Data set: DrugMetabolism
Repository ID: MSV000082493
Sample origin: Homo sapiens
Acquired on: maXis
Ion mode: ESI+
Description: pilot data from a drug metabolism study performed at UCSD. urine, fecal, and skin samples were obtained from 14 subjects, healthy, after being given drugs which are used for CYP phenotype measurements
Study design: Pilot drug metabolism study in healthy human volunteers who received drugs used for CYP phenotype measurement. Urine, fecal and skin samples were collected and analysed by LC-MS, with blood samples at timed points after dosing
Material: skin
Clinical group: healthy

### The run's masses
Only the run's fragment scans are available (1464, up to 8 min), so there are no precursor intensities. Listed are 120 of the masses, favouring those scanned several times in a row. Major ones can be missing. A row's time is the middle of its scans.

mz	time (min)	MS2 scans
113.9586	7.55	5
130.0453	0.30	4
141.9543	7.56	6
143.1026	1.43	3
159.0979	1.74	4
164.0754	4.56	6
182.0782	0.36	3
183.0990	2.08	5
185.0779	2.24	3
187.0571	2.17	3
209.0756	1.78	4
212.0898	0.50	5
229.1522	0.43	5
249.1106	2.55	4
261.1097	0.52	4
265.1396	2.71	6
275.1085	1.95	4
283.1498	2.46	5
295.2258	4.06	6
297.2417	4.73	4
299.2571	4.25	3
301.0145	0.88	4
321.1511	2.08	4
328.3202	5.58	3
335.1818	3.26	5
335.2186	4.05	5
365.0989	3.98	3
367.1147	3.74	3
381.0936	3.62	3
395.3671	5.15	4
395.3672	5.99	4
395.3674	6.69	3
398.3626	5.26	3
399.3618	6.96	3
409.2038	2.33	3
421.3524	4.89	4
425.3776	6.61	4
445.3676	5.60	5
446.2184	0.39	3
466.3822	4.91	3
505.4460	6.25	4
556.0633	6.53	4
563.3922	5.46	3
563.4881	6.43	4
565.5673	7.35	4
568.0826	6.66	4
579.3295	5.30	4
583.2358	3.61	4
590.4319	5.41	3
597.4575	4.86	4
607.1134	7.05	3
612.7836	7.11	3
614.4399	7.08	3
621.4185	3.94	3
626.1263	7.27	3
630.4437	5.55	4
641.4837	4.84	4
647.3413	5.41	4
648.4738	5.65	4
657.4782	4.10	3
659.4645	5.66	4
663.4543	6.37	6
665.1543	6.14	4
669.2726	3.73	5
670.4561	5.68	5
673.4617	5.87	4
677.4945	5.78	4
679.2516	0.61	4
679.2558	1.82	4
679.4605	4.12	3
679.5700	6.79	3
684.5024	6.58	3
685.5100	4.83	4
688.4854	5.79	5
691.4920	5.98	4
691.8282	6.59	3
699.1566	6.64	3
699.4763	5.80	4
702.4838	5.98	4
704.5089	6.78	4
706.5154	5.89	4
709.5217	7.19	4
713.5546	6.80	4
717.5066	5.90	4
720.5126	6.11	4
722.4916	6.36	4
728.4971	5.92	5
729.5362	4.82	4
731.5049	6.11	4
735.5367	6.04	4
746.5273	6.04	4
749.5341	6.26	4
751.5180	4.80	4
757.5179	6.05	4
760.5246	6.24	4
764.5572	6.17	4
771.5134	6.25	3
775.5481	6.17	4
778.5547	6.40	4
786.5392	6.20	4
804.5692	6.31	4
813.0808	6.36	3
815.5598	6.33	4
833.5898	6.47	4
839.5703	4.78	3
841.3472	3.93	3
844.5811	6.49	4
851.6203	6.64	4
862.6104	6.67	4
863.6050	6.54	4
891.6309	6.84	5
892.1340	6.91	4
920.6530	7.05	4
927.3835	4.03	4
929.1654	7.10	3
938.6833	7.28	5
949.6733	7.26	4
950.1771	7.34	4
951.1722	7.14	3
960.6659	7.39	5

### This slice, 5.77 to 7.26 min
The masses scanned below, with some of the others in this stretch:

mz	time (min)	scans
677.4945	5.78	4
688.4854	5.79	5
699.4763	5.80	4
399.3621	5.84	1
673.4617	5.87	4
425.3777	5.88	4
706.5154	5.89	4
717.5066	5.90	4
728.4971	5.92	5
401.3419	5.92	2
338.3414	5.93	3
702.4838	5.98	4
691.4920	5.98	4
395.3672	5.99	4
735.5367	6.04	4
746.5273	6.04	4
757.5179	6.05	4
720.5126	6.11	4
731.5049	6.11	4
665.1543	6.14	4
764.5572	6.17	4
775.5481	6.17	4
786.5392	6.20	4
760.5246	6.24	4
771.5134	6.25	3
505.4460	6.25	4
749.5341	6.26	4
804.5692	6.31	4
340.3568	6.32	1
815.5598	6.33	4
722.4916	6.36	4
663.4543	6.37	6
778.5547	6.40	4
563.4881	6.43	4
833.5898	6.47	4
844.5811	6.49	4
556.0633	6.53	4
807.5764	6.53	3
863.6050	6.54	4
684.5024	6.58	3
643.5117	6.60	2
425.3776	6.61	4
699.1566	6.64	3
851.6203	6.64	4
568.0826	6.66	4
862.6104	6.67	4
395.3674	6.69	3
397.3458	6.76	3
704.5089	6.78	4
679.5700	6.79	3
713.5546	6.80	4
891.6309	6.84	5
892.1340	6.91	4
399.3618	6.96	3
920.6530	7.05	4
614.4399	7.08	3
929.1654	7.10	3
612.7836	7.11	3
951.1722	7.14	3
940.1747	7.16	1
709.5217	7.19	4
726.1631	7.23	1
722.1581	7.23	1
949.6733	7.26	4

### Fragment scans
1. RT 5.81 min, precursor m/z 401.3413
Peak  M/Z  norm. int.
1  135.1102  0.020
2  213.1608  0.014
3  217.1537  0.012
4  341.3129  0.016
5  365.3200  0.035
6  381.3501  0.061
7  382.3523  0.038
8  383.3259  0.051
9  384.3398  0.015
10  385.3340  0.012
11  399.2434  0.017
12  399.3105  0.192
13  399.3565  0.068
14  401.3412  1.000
Best ion formula, uncertain: C27H45O2+.

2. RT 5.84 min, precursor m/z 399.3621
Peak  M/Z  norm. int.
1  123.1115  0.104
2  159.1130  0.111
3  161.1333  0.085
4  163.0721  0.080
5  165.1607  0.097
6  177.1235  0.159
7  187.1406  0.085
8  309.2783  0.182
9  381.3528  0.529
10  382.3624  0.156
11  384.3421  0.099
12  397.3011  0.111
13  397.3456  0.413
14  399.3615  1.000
Best ion formula, uncertain: C28H47O+.

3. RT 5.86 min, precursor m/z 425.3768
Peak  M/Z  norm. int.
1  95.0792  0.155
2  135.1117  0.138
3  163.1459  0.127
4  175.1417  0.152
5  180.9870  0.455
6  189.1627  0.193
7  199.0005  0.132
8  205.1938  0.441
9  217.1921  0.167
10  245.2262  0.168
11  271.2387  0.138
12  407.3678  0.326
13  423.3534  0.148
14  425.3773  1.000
Composition C30H49O+; not identified further.

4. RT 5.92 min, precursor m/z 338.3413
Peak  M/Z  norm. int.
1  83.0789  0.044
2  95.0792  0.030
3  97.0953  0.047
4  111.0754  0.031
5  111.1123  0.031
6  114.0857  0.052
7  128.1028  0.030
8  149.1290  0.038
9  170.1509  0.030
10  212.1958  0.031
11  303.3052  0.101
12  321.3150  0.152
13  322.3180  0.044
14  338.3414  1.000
Composition C22H44NO+; not identified further. This scan alone may not settle the call.

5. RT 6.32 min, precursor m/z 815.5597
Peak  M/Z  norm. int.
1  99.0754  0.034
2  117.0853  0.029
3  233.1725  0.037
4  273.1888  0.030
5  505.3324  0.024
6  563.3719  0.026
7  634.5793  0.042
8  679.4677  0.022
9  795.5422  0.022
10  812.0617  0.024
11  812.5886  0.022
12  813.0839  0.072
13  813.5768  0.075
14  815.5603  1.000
Best ion formula, uncertain: C46H81NaO8P+. Another ion of the same compound would help confirm this.

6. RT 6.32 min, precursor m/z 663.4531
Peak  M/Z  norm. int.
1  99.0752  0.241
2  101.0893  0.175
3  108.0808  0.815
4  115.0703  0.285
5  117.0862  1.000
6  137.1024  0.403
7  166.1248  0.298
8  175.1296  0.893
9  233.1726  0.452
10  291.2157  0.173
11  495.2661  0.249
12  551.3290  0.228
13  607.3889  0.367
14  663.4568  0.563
Composition C42H64O4P+; not identified further. This scan alone may not settle the call. Some main peaks are unassigned, so the spectrum may be mixed.

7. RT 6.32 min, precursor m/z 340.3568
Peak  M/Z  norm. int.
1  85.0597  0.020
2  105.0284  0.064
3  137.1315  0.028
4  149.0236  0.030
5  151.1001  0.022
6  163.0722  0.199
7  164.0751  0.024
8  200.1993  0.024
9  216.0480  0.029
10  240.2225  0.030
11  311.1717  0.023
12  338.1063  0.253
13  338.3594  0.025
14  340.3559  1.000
Best ion formula, uncertain: C22H46NO+. This scan alone may not settle the call.

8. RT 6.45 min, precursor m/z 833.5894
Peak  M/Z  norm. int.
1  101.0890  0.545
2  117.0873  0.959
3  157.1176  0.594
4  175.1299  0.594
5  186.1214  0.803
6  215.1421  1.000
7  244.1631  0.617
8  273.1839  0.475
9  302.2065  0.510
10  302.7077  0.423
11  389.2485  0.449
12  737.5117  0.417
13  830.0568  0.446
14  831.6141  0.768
Best ion formula, uncertain: C48H83NO8P+. What was isolated is the M+1 isotope of that ion.

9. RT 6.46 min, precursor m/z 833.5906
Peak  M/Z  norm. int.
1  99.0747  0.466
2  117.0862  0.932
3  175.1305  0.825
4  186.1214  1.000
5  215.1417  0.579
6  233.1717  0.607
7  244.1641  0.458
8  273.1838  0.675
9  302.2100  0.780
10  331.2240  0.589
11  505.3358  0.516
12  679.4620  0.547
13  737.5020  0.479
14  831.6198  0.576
Best ion formula, uncertain: C48H83NO8P+. What was isolated is the M+1 isotope of that ion.

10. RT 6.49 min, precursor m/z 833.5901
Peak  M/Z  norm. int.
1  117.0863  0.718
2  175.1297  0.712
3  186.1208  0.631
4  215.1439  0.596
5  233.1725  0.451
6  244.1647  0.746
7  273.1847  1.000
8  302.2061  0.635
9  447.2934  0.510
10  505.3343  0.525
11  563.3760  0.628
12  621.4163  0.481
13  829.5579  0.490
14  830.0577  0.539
Best ion formula, uncertain: C48H83NO8P+. What was isolated is the M+1 isotope of that ion.

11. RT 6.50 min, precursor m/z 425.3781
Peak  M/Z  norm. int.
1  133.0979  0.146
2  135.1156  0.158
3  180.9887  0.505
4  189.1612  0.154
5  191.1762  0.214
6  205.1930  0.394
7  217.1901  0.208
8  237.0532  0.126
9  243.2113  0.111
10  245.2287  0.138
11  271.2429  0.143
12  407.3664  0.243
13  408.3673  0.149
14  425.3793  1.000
Composition C30H49O+; not identified further.

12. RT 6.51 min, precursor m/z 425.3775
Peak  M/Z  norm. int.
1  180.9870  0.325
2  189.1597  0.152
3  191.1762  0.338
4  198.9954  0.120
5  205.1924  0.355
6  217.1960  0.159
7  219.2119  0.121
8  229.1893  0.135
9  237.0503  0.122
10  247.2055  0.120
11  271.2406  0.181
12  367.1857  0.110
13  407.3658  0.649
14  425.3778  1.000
Composition C30H49O+; not identified further.

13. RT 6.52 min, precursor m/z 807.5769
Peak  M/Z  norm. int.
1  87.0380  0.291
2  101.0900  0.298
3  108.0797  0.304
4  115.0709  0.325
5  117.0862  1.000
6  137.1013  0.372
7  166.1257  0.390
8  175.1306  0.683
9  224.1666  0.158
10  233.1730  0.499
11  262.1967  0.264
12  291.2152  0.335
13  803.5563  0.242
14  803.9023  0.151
Best ion formula, uncertain: C46H81NO8P+. What was isolated is the M+1 isotope of that ion.

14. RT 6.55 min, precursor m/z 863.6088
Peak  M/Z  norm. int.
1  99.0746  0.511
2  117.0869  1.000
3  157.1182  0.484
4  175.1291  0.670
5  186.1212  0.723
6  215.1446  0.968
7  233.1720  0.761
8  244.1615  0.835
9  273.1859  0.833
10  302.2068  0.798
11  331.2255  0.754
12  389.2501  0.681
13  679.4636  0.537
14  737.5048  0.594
Unknown.

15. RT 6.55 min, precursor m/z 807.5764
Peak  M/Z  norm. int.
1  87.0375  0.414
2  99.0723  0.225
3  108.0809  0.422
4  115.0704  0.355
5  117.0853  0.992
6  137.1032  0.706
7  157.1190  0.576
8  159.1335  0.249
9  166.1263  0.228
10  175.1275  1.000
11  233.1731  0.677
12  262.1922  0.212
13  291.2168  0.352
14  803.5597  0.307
Best ion formula, uncertain: C46H81NO8P+. What was isolated is the M+1 isotope of that ion.

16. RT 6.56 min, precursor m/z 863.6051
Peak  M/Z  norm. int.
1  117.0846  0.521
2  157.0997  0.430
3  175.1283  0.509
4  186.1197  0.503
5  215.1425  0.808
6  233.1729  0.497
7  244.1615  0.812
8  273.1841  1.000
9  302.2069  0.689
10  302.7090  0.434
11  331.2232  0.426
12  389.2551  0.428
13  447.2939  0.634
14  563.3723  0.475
Unassigned.

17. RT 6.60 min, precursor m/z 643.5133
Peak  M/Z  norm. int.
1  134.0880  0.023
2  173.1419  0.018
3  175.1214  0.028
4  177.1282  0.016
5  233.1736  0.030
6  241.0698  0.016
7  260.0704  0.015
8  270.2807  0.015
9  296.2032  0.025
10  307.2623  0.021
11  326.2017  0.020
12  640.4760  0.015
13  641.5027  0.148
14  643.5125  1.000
Best ion formula, uncertain: C36H69N2O7+. What was isolated is the M+2 isotope of that ion.

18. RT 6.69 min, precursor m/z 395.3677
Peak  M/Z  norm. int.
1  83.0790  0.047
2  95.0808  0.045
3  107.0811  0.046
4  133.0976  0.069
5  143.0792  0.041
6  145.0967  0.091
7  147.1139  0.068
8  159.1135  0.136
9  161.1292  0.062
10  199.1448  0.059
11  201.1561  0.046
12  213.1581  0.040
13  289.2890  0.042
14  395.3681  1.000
Best ion formula, uncertain: C29H47+. This scan alone may not settle the call.

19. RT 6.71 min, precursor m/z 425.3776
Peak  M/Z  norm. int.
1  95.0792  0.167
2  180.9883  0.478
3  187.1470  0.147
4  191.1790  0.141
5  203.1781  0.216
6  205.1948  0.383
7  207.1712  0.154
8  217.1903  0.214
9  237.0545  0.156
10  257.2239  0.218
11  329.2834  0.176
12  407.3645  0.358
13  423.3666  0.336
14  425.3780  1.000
Composition C30H49O+; not identified further.

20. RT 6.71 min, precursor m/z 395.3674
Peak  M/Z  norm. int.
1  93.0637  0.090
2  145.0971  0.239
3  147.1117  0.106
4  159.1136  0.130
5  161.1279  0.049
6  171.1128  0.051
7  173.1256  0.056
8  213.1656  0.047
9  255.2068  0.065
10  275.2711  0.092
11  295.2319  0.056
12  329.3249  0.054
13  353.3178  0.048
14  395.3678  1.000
Best ion formula, uncertain: C29H47+.

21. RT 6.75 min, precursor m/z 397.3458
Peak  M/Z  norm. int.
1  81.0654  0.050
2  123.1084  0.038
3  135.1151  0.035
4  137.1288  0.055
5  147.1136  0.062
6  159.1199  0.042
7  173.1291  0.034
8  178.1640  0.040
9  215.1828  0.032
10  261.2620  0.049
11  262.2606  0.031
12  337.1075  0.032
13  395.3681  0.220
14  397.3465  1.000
Best ion formula, uncertain: C28H45O+. This scan alone may not settle the call.

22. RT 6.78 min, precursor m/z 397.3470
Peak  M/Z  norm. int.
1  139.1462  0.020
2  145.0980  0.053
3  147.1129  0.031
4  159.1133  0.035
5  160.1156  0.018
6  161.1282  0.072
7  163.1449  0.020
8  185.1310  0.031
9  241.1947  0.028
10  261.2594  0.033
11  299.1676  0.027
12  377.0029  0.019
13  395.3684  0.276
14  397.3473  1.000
Best ion formula, uncertain: C28H45O+. This scan alone may not settle the call.

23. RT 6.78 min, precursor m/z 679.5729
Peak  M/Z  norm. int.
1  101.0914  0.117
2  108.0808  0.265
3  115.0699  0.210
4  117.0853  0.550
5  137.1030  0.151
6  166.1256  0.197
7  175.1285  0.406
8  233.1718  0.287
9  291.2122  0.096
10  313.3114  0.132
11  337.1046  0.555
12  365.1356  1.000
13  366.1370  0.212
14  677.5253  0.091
Best ion formula, uncertain: C38H79O9+.

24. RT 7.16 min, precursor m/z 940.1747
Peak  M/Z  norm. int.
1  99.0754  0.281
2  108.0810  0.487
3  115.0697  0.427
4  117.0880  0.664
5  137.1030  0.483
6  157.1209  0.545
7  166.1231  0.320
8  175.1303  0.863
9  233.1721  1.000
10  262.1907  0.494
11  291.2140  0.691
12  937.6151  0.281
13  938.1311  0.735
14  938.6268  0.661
Fragments with one fitting formula: 108.0810 C7H10N+.

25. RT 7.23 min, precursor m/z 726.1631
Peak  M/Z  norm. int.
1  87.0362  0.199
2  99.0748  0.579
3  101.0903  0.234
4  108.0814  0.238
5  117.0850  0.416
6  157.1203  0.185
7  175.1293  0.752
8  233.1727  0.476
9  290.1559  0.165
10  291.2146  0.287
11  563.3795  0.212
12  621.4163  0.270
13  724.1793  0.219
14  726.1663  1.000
Fragments with one fitting formula: 108.0814 C7H10N+.

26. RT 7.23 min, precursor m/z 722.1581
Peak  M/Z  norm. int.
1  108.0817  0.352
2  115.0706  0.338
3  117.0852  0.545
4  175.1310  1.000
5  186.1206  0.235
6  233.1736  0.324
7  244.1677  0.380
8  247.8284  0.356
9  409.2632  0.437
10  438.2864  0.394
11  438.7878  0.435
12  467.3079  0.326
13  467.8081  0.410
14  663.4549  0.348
Fragments with one fitting formula: 108.0817 C7H10N+.

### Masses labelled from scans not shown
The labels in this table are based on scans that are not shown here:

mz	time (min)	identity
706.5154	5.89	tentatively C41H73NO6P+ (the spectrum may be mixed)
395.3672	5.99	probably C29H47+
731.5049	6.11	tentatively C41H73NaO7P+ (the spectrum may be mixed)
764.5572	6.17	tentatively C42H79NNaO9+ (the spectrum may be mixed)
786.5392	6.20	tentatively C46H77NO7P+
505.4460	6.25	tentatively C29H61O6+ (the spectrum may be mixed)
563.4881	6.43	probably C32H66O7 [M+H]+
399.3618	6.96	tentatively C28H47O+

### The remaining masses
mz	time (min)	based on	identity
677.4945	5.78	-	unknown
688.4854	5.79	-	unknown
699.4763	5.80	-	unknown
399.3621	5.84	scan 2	tentatively C28H47O+
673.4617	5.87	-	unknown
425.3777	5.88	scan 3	probably C30H49O+
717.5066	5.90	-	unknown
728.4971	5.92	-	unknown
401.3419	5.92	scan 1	tentatively C27H45O2+
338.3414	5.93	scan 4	probably C22H44NO+
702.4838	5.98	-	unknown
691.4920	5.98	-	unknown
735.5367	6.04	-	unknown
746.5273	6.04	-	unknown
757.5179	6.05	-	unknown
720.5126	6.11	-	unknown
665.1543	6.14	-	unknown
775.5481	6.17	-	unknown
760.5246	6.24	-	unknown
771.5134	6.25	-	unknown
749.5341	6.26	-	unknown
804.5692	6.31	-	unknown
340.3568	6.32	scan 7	tentatively C22H46NO+
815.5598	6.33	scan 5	tentatively C46H81NaO8P+
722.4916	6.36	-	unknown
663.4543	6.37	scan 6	probably C42H64O4P+ (the spectrum may be mixed)
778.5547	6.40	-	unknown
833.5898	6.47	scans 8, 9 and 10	perhaps an isotope peak of C48H83NO8P+
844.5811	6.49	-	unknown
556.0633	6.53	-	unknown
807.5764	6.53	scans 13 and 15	perhaps an isotope peak of C46H81NO8P+
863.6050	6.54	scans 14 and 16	unknown
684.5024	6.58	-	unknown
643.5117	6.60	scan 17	perhaps an isotope peak of C36H69N2O7+
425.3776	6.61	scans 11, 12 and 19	probably C30H49O+
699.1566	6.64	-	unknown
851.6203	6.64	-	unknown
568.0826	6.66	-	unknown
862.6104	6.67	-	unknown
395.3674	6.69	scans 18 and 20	tentatively C29H47+
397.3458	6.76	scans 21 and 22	tentatively C28H45O+
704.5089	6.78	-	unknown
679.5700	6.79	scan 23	tentatively C38H79O9+
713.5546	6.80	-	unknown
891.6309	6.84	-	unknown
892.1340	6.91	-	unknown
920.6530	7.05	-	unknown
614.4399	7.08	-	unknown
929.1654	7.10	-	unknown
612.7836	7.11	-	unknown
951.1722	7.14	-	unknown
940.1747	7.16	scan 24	unknown
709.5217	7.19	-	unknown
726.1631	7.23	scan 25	unknown
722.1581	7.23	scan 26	unknown
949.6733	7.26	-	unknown